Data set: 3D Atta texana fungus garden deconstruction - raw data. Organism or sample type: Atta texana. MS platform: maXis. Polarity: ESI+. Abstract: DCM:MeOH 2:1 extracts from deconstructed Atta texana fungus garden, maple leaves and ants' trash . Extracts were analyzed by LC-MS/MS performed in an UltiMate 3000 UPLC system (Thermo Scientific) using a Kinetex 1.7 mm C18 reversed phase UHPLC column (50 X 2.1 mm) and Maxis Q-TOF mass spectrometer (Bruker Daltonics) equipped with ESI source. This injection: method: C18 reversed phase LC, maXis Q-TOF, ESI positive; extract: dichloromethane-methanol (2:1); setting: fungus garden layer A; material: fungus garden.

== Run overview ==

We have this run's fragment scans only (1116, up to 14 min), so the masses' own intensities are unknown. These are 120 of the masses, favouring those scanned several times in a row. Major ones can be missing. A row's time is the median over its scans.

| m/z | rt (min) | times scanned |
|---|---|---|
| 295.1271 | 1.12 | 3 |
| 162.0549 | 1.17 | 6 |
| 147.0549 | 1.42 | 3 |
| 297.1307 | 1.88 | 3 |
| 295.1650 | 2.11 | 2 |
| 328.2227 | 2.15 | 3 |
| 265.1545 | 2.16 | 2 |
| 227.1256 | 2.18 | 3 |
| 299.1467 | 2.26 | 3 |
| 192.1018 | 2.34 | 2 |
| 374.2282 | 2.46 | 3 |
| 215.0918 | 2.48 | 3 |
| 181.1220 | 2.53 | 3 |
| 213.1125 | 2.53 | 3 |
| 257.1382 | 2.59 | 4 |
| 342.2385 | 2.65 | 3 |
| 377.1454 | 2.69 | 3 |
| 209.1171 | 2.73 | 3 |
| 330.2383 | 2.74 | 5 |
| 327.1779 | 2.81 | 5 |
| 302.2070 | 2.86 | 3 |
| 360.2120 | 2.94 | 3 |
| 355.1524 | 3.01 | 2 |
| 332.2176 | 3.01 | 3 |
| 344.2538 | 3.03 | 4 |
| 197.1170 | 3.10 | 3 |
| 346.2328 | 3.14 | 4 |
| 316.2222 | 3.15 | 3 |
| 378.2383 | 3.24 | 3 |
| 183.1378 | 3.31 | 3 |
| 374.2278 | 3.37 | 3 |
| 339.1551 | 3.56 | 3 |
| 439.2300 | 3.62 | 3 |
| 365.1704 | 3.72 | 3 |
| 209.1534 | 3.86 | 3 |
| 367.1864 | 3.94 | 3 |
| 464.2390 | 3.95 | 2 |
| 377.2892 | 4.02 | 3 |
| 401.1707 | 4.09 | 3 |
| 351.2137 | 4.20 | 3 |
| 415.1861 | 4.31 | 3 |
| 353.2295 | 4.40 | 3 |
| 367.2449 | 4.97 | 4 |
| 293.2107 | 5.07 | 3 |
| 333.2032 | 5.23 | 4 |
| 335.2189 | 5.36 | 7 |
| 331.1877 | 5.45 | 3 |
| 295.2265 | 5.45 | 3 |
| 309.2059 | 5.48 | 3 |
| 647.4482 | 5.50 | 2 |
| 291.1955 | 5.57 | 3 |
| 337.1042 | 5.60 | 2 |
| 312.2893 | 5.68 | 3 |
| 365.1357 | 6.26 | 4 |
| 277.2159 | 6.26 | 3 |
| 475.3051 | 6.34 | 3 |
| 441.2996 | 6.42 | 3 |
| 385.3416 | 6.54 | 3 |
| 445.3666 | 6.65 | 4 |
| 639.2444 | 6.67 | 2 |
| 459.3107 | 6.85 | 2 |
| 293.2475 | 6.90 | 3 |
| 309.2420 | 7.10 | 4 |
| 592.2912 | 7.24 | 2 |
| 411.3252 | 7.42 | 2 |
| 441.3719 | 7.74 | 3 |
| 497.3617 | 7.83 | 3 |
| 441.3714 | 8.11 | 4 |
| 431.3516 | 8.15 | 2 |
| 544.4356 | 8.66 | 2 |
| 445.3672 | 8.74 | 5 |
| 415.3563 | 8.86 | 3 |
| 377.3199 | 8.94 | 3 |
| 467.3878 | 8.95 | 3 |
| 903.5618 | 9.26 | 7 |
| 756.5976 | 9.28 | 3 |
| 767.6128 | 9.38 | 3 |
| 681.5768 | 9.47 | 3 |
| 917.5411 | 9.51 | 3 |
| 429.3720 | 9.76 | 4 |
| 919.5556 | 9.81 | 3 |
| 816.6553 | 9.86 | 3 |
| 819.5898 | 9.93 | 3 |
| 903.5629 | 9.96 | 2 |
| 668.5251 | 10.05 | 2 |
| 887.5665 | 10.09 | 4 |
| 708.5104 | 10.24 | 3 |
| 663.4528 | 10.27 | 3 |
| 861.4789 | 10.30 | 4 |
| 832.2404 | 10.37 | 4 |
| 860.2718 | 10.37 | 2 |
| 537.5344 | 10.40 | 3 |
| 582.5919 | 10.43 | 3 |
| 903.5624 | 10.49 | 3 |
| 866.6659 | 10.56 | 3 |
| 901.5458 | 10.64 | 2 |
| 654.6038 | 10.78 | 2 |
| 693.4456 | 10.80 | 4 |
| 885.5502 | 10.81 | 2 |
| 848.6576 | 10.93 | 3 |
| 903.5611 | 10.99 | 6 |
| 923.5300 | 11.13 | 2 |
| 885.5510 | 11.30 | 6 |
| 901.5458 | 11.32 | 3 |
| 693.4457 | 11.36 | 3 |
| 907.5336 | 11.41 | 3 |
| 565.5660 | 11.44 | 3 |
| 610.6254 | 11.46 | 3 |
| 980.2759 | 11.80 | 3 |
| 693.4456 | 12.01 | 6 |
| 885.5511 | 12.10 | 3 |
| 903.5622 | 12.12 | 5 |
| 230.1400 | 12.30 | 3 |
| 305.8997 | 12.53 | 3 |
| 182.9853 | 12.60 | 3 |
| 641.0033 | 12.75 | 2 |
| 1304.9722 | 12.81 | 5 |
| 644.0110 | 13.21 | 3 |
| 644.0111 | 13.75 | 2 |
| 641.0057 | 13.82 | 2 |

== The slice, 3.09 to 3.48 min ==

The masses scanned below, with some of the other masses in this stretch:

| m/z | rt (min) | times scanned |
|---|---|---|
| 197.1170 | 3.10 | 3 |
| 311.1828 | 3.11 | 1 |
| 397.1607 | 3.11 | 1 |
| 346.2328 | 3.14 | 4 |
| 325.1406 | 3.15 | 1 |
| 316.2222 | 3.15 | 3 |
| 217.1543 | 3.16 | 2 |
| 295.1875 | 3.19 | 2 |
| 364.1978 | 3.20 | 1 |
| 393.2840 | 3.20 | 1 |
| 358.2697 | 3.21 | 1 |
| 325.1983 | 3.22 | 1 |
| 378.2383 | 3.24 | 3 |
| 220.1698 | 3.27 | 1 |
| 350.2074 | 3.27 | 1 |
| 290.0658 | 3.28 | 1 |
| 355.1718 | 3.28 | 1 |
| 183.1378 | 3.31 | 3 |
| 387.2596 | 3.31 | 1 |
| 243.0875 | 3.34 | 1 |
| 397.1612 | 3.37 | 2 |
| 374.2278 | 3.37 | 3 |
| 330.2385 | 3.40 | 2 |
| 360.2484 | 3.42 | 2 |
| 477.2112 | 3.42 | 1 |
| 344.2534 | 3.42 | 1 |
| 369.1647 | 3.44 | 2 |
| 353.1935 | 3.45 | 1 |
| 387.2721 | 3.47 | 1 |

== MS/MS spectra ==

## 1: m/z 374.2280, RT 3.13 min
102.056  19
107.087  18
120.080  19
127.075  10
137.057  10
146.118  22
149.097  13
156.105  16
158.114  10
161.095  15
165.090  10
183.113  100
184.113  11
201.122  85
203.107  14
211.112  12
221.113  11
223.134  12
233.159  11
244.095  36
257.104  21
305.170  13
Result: Tentative composition C17H32N3O6+.
Assigned peaks: 102.056: C4H8NO2+; 120.080: C8H10N+; 127.075: C7H11O2+; 146.118: C7H16NO2+; 149.097: C10H13O+; 161.095: C9H11N3+•; 165.090: C10H13O2+; 183.113: C9H15N2O2+ loss of C8H17NO4; 184.113: C13H14N+; 201.122: C9H17N2O3+ loss of C8H15NO3; 203.107: C13H15O2+; 211.112: C15H15O+; 221.113: C8H17N2O5+ loss of C9H15NO; 223.134: C13H19O3+ loss of C4H13N3O3; 305.170: C13H25N2O6+ loss of C4H7N

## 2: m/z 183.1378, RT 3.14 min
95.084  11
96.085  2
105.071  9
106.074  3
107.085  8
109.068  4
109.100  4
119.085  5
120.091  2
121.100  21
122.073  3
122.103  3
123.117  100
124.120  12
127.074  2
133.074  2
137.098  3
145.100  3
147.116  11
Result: Likely formula C11H18O2 ([M+H]+, ion C11H19O2+). A better scan would help confirm this.
Assigned peaks: 107.085: C8H11+ loss of C3H8O2; 119.085: C9H11+; 123.117: C9H15+ loss of C2H4O2; 147.116: C11H15+ loss of 2 H2O

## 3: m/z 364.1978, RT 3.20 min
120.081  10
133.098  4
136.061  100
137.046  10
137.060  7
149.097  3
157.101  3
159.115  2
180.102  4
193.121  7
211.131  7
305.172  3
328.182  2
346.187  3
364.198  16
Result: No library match. No confident formula. Fragments with one fitting formula: 120.081 C8H10N+.

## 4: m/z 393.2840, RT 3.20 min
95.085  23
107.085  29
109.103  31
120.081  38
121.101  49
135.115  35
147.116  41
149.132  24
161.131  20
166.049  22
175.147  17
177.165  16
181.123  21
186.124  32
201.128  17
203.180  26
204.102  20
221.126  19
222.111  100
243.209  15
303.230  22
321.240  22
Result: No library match. No confident formula. Fragments with one fitting formula: 149.132 C11H17+, 120.081 C8H10N+, 107.085 C8H11+, 95.085 C7H11+.

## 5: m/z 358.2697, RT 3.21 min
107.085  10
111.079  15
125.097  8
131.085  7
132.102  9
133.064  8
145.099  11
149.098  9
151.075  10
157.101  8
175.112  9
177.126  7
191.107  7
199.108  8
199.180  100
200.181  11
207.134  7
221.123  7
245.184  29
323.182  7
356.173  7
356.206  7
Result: Likely formula C18H35N3O4 ([M+H]+, ion C18H36N3O4+).
Assigned peaks: 107.085: C8H11+; 111.079: C7H11O+; 125.097: C8H13O+; 131.085: C10H11+; 132.102: C6H14NO2+; 133.064: C9H9O+; 151.075: C9H11O2+; 157.101: C12H13+; 175.112: C12H15O+; 177.126: C12H17O+; 191.107: C12H15O2+; 199.108: C9H15N2O3+ loss of C9H21NO; 199.180: C11H23N2O+ loss of C7H13NO3; 207.134: C8H19N2O4+ loss of C10H17N
Chance of each structure for C18H35N3O4 [M+H]+: Leu-leu-leu, CC(C)CC(N)C(=O)NC(CC(C)C)C(=O)NC(CC(C)C)C(=O)O, p=0.29; Ile-Ile-Ile, CCC(C)C(N)C(=O)NC(C(=O)NC(C(=O)O)C(C)CC)C(C)CC, p=0.12; Leu-Ile-Ile, CCC(C)C(NC(=O)C(NC(=O)C(N)CC(C)C)C(C)CC)C(=O)O, p=0.08; Leu-Leu-Ile, CCC(C)C(NC(=O)C(CC(C)C)NC(=O)C(N)CC(C)C)C(=O)O, p=0.06; Ile-Leu-Ile, CCC(C)C(N)C(=O)NC(CC(C)C)C(=O)NC(C(=O)O)C(C)CC, p=0.03; something else, p=0.42

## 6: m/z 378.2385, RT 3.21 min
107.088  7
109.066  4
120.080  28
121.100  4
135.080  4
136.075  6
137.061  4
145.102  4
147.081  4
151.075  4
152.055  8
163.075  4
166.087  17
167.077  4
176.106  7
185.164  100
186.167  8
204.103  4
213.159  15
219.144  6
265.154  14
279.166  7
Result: Likely formula C20H31N3O4 ([M+H]+, ion C20H32N3O4+). A better scan would help confirm this.
Assigned peaks: 120.080: C8H10N+; 136.075: C8H10NO+; 166.087: C9H12NO2+; 176.106: C11H14NO+; 185.164: C10H21N2O+ loss of C10H11NO3; 213.159: C11H21N2O2+ loss of C9H11NO2; 265.154: C14H21N2O3+ loss of C6H11NO
Chance of each structure for C20H31N3O4 [M+H]+: Phe-Val-Ile, CCC(C)C(NC(=O)C(NC(=O)C(N)Cc1ccccc1)C(C)C)C(=O)O, p=0.11; Leu-Val-Phe, CC(C)CC(N)C(=O)NC(C(=O)NC(Cc1ccccc1)C(=O)O)C(C)C, p=0.05; Phe-Ile-Val, CCC(C)C(NC(=O)C(N)Cc1ccccc1)C(=O)NC(C(=O)O)C(C)C, p=0.04; Ile-Val-Phe, CCC(C)C(N)C(=O)NC(C(=O)NC(Cc1ccccc1)C(=O)O)C(C)C, p=0.03; Val-Ile-Phe, CCC(C)C(NC(=O)C(N)C(C)C)C(=O)NC(Cc1ccccc1)C(=O)O, p=0.03; something else, p=0.74

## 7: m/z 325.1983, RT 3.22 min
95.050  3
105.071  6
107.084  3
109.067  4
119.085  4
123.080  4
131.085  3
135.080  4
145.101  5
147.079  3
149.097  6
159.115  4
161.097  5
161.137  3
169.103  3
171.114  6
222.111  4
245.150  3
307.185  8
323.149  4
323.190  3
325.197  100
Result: Tentative composition C16H30NaO5+. A better scan would help confirm this.

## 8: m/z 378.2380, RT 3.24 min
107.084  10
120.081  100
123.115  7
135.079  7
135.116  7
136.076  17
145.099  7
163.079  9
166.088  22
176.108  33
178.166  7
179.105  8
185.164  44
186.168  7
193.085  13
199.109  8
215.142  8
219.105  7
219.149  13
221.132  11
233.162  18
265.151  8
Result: Likely formula C20H31N3O4 ([M+H]+, ion C20H32N3O4+).
Assigned peaks: 120.081: C8H10N+; 135.116: C10H15+; 136.076: C8H10NO+; 176.108: C11H14NO+; 185.164: C10H21N2O+ loss of C10H11NO3; 193.085: C9H11N3O2+•; 215.142: C15H19O+ loss of C5H13N3O3; 219.149: C13H19N2O+ loss of C7H13NO3; 221.132: C17H17+
Chance of each structure for C20H31N3O4 [M+H]+: Val-Leu-Phe, CC(C)CC(NC(=O)C(N)C(C)C)C(=O)NC(Cc1ccccc1)C(=O)O, p=0.18; Val-Ile-Phe, CCC(C)C(NC(=O)C(N)C(C)C)C(=O)NC(Cc1ccccc1)C(=O)O, p=0.10; Ile-Val-Phe, CCC(C)C(N)C(=O)NC(C(=O)NC(Cc1ccccc1)C(=O)O)C(C)C, p=0.06; Leu-Val-Phe, CC(C)CC(N)C(=O)NC(C(=O)NC(Cc1ccccc1)C(=O)O)C(C)C, p=0.04; Val-Phe-Leu, CC(C)CC(NC(=O)C(Cc1ccccc1)NC(=O)C(N)C(C)C)C(=O)O, p=0.04; something else, p=0.58

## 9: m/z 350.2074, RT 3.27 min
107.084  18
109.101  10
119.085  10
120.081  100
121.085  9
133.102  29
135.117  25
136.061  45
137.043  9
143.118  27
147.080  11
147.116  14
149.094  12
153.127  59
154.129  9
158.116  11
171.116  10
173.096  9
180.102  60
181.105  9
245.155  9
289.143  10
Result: Tentative composition C18H28N3O4+.
Assigned peaks: 109.101: C8H13+; 119.085: C9H11+; 120.081: C8H10N+; 135.117: C10H15+; 136.061: C4H10NO4+; 143.118: C7H15N2O+; 147.080: C10H11O+; 147.116: C11H15+; 149.094: C8H11N3+•; 153.127: C10H17O+ loss of C8H11N3O3; 171.116: C13H15+ loss of C5H13N3O4; 173.096: C12H13O+ loss of C6H15N3O3; 180.102: C10H14NO2+ loss of C8H14N2O2; 289.143: C17H21O4+ loss of CH7N3

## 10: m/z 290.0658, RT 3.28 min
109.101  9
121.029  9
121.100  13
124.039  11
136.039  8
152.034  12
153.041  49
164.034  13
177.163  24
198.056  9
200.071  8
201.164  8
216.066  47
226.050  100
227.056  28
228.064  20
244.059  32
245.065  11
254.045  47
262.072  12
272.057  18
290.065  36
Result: Tentatively 3-(5-carboxy-2-hydroxyanilino)-4-hydroxybenzoic acid, O=C(O)c1ccc(O)c(Nc2cc(C(=O)O)ccc2O)c1 or a related isomer (C14H11NO6, [M+H]+).
Assigned peaks: 121.029: C7H5O2+ loss of C7H7NO4; 124.039: C6H6NO2+ loss of C8H6O4; 136.039: C7H6NO2+ loss of C7H6O4; 152.034: C7H6NO3+ loss of C7H6O3; 153.041: C7H7NO3+•; 164.034: C8H6NO3+ loss of C6H6O3; 198.056: C12H8NO2+ loss of C2H4O4; 200.071: C12H10NO2+ loss of C2H2O4; 216.066: C12H10NO3+ loss of C2H2O3; 226.050: C13H8NO3+ loss of CH2O2 + H2O; 244.059: C13H10NO4+ loss of CH2O2; 254.045: C14H8NO4+ loss of 2 H2O; 290.065: C14H12NO6+ (precursor)
Chance of each structure for C14H11NO6 [M+H]+: 3-(5-carboxy-2-hydroxyanilino)-4-hydroxybenzoic acid, O=C(O)c1ccc(O)c(Nc2cc(C(=O)O)ccc2O)c1, p=0.36; something else, p=0.64

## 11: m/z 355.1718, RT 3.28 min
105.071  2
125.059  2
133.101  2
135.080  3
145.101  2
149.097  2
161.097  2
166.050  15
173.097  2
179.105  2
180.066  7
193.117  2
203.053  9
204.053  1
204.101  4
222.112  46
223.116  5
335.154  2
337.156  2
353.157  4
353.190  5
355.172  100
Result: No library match. No confident formula.

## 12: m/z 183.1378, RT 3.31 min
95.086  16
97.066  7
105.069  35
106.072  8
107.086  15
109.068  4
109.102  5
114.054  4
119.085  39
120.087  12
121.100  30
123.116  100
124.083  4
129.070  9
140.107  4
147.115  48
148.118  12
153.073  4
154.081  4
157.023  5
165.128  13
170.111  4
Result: Likely formula C11H18O2 ([M+H]+, ion C11H19O2+). A better scan would help confirm this.
Assigned peaks: 107.086: C8H11+ loss of C3H8O2; 109.102: C8H13+ loss of C3H6O2; 119.085: C9H11+; 123.116: C9H15+ loss of C2H4O2; 165.128: C11H17O+ loss of H2O

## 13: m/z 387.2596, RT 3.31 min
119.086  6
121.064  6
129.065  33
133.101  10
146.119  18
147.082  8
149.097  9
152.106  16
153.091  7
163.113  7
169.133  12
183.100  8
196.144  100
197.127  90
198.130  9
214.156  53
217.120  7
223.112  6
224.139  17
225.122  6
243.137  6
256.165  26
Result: Tentative composition C18H35N4O5+.
Assigned peaks: 119.086: C9H11+; 121.064: C8H9O+; 129.065: C5H9N2O2+; 149.097: C10H13O+; 152.106: C9H14NO+; 153.091: C9H13O2+; 163.113: C11H15O+; 169.133: C9H17N2O+; 196.144: C10H18N3O+ loss of C8H17NO4; 214.156: C10H20N3O2+ loss of C8H15NO3; 224.139: C11H18N3O2+ loss of C7H17NO3; 243.137: C16H19O2+; 256.165: C12H22N3O3+ loss of C6H13NO2

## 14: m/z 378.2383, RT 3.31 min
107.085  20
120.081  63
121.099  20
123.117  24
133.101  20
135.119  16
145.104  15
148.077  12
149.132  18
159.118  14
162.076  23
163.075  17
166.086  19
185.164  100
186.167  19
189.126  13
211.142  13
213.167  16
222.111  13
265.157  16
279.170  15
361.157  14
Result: Tentative composition C20H32N3O4+.
Assigned peaks: 107.085: C8H11+; 120.081: C8H10N+; 123.117: C9H15+; 149.132: C11H17+; 162.076: C6H12NO4+; 163.075: C10H11O2+; 166.086: C9H12NO2+; 185.164: C10H21N2O+ loss of C10H11NO3; 189.126: C11H15N3+•; 279.170: C15H23N2O3+ loss of C5H9NO
Chance of each structure for C20H31N3O4 [M+H]+: Val-Ile-Phe, CCC(C)C(NC(=O)C(N)C(C)C)C(=O)NC(Cc1ccccc1)C(=O)O, p=0.20; Ile-Val-Phe, CCC(C)C(N)C(=O)NC(C(=O)NC(Cc1ccccc1)C(=O)O)C(C)C, p=0.16; Val-Leu-Phe, CC(C)CC(NC(=O)C(N)C(C)C)C(=O)NC(Cc1ccccc1)C(=O)O, p=0.09; Leu-Val-Phe, CC(C)CC(N)C(=O)NC(C(=O)NC(Cc1ccccc1)C(=O)O)C(C)C, p=0.05; something else, p=0.50

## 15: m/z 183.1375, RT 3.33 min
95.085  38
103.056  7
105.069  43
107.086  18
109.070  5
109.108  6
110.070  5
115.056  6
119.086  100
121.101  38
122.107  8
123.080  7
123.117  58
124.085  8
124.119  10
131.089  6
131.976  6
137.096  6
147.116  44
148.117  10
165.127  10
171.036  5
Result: Likely formula C11H18O2 ([M+H]+, ion C11H19O2+). A better scan would help confirm this.
Assigned peaks: 95.085: C7H11+ loss of C4H8O2; 105.069: C8H9+; 107.086: C8H11+ loss of C3H8O2; 119.086: C9H11+; 123.080: C8H11O+ loss of C3H8O; 123.117: C9H15+ loss of C2H4O2; 137.096: C9H13O+ loss of C2H6O; 165.127: C11H17O+ loss of H2O

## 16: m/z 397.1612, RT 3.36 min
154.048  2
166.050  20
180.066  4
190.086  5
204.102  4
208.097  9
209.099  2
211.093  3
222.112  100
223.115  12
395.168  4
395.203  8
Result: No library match. No confident formula.

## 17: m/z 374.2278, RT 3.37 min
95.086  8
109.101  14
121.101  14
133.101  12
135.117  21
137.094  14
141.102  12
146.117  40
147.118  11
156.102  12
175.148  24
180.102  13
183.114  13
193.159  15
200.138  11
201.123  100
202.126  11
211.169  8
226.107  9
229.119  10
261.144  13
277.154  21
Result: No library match. Tentative formulas, best first: C17H32N3O6+, score 0.26. Fragments with one fitting formula: 156.102 C8H14NO2+, 146.117 C7H16NO2+, 135.117 C10H15+, 109.101 C8H13+, 95.086 C7H11+.

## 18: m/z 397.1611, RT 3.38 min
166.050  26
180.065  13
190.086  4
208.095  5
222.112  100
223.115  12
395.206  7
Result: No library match. No confident formula.

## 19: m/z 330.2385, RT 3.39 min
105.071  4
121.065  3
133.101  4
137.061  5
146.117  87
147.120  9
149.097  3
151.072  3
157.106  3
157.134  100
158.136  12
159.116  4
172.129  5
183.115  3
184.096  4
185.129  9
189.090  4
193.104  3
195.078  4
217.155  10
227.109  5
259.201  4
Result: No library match. Tentative formulas, best first: C16H32N3O4+, score 0.28. Fragments with one fitting formula: 157.134 C8H17N2O+.

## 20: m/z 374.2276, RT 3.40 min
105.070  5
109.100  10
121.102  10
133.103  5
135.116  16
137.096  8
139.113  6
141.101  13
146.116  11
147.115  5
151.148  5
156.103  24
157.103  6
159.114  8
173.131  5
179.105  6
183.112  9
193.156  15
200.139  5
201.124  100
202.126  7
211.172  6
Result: Tentative composition C17H32N3O6+.
Assigned peaks: 105.070: C8H9+; 135.116: C10H15+; 137.096: C9H13O+; 141.101: C7H13N2O+; 151.148: C11H19+; 156.103: C8H14NO2+; 159.114: C7H15N2O2+; 173.131: C13H17+; 183.112: C9H15N2O2+ loss of C8H17NO4; 200.139: C9H18N3O2+ loss of C8H14O4; 201.124: C9H17N2O3+ loss of C8H15NO3

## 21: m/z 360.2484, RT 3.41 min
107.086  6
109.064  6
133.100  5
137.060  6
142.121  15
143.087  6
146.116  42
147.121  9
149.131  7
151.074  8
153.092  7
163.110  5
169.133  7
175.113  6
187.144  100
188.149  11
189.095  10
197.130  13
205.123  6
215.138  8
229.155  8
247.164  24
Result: Likely formula C17H33N3O5 ([M+H]+, ion C17H34N3O5+).
Assigned peaks: 107.086: C8H11+; 109.064: C7H9O+; 137.060: C8H9O2+; 151.074: C9H11O2+; 169.133: C9H17N2O+ loss of C8H17NO4; 187.144: C9H19N2O2+ loss of C8H15NO3; 215.138: C10H19N2O3+ loss of C7H15NO2; 229.155: C11H21N2O3+ loss of C6H13NO2; 247.164: C11H23N2O4+ loss of C6H11NO

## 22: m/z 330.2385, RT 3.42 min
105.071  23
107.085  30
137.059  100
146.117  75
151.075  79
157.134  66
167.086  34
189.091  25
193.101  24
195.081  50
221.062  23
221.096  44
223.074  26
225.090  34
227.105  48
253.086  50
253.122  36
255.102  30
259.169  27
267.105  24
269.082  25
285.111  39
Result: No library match. Tentative formulas, best first: C16H32N3O4+, score 0.14. Fragments with one fitting formula: 157.134 C8H17N2O+, 107.085 C8H11+.

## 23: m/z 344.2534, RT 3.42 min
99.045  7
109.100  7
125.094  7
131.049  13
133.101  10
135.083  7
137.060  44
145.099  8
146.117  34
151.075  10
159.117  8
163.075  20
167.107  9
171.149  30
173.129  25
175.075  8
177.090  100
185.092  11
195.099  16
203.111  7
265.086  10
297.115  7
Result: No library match. No confident formula. Fragments with one fitting formula: 167.107 C10H15O2+, 137.060 C8H9O2+, 109.100 C8H13+, 99.045 C5H7O2+.

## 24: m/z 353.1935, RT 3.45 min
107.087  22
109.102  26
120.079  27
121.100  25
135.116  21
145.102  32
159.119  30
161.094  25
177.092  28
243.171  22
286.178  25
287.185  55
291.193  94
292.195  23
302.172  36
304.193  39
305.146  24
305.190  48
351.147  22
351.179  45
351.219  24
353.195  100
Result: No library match. No confident formula. Precursor loses CH4S to 305.190. Fragments with one fitting formula: 135.116 C10H15+.

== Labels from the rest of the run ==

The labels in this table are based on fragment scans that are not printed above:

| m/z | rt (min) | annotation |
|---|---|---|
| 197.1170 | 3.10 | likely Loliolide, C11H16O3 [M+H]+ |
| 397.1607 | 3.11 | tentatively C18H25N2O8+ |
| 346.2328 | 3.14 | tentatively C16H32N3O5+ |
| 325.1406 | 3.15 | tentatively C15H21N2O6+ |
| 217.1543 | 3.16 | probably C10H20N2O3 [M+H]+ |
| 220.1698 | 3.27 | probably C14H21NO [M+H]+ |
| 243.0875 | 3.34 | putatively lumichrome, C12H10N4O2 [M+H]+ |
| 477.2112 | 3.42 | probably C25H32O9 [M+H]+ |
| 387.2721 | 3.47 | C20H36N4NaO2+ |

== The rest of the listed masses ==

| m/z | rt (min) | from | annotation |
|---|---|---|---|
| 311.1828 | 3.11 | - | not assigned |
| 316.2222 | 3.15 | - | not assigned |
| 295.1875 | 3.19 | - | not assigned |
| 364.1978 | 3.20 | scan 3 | not assigned |
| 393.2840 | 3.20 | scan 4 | not assigned |
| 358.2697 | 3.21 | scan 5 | probably C18H35N3O4 [M+H]+ |
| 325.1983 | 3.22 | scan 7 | tentatively C16H30NaO5+ |
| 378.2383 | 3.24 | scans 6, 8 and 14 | probably C20H31N3O4 [M+H]+ |
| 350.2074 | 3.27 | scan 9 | tentatively C18H28N3O4+ |
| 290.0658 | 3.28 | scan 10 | tentatively 3-(5-carboxy-2-hydroxyanilino)-4-hydroxybenzoic acid or an isomer, C14H11NO6 [M+H]+ |
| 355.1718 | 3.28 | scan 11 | not assigned |
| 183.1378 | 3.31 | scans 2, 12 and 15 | probably C11H18O2 [M+H]+ |
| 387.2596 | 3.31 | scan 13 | tentatively C18H35N4O5+ |
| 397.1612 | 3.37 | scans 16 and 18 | not assigned |
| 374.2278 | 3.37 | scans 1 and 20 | tentatively C17H32N3O6+ |
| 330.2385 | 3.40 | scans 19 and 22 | not assigned |
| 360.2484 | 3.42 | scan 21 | probably C17H33N3O5 [M+H]+ |
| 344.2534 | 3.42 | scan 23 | not assigned |
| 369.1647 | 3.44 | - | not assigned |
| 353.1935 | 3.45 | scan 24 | not assigned |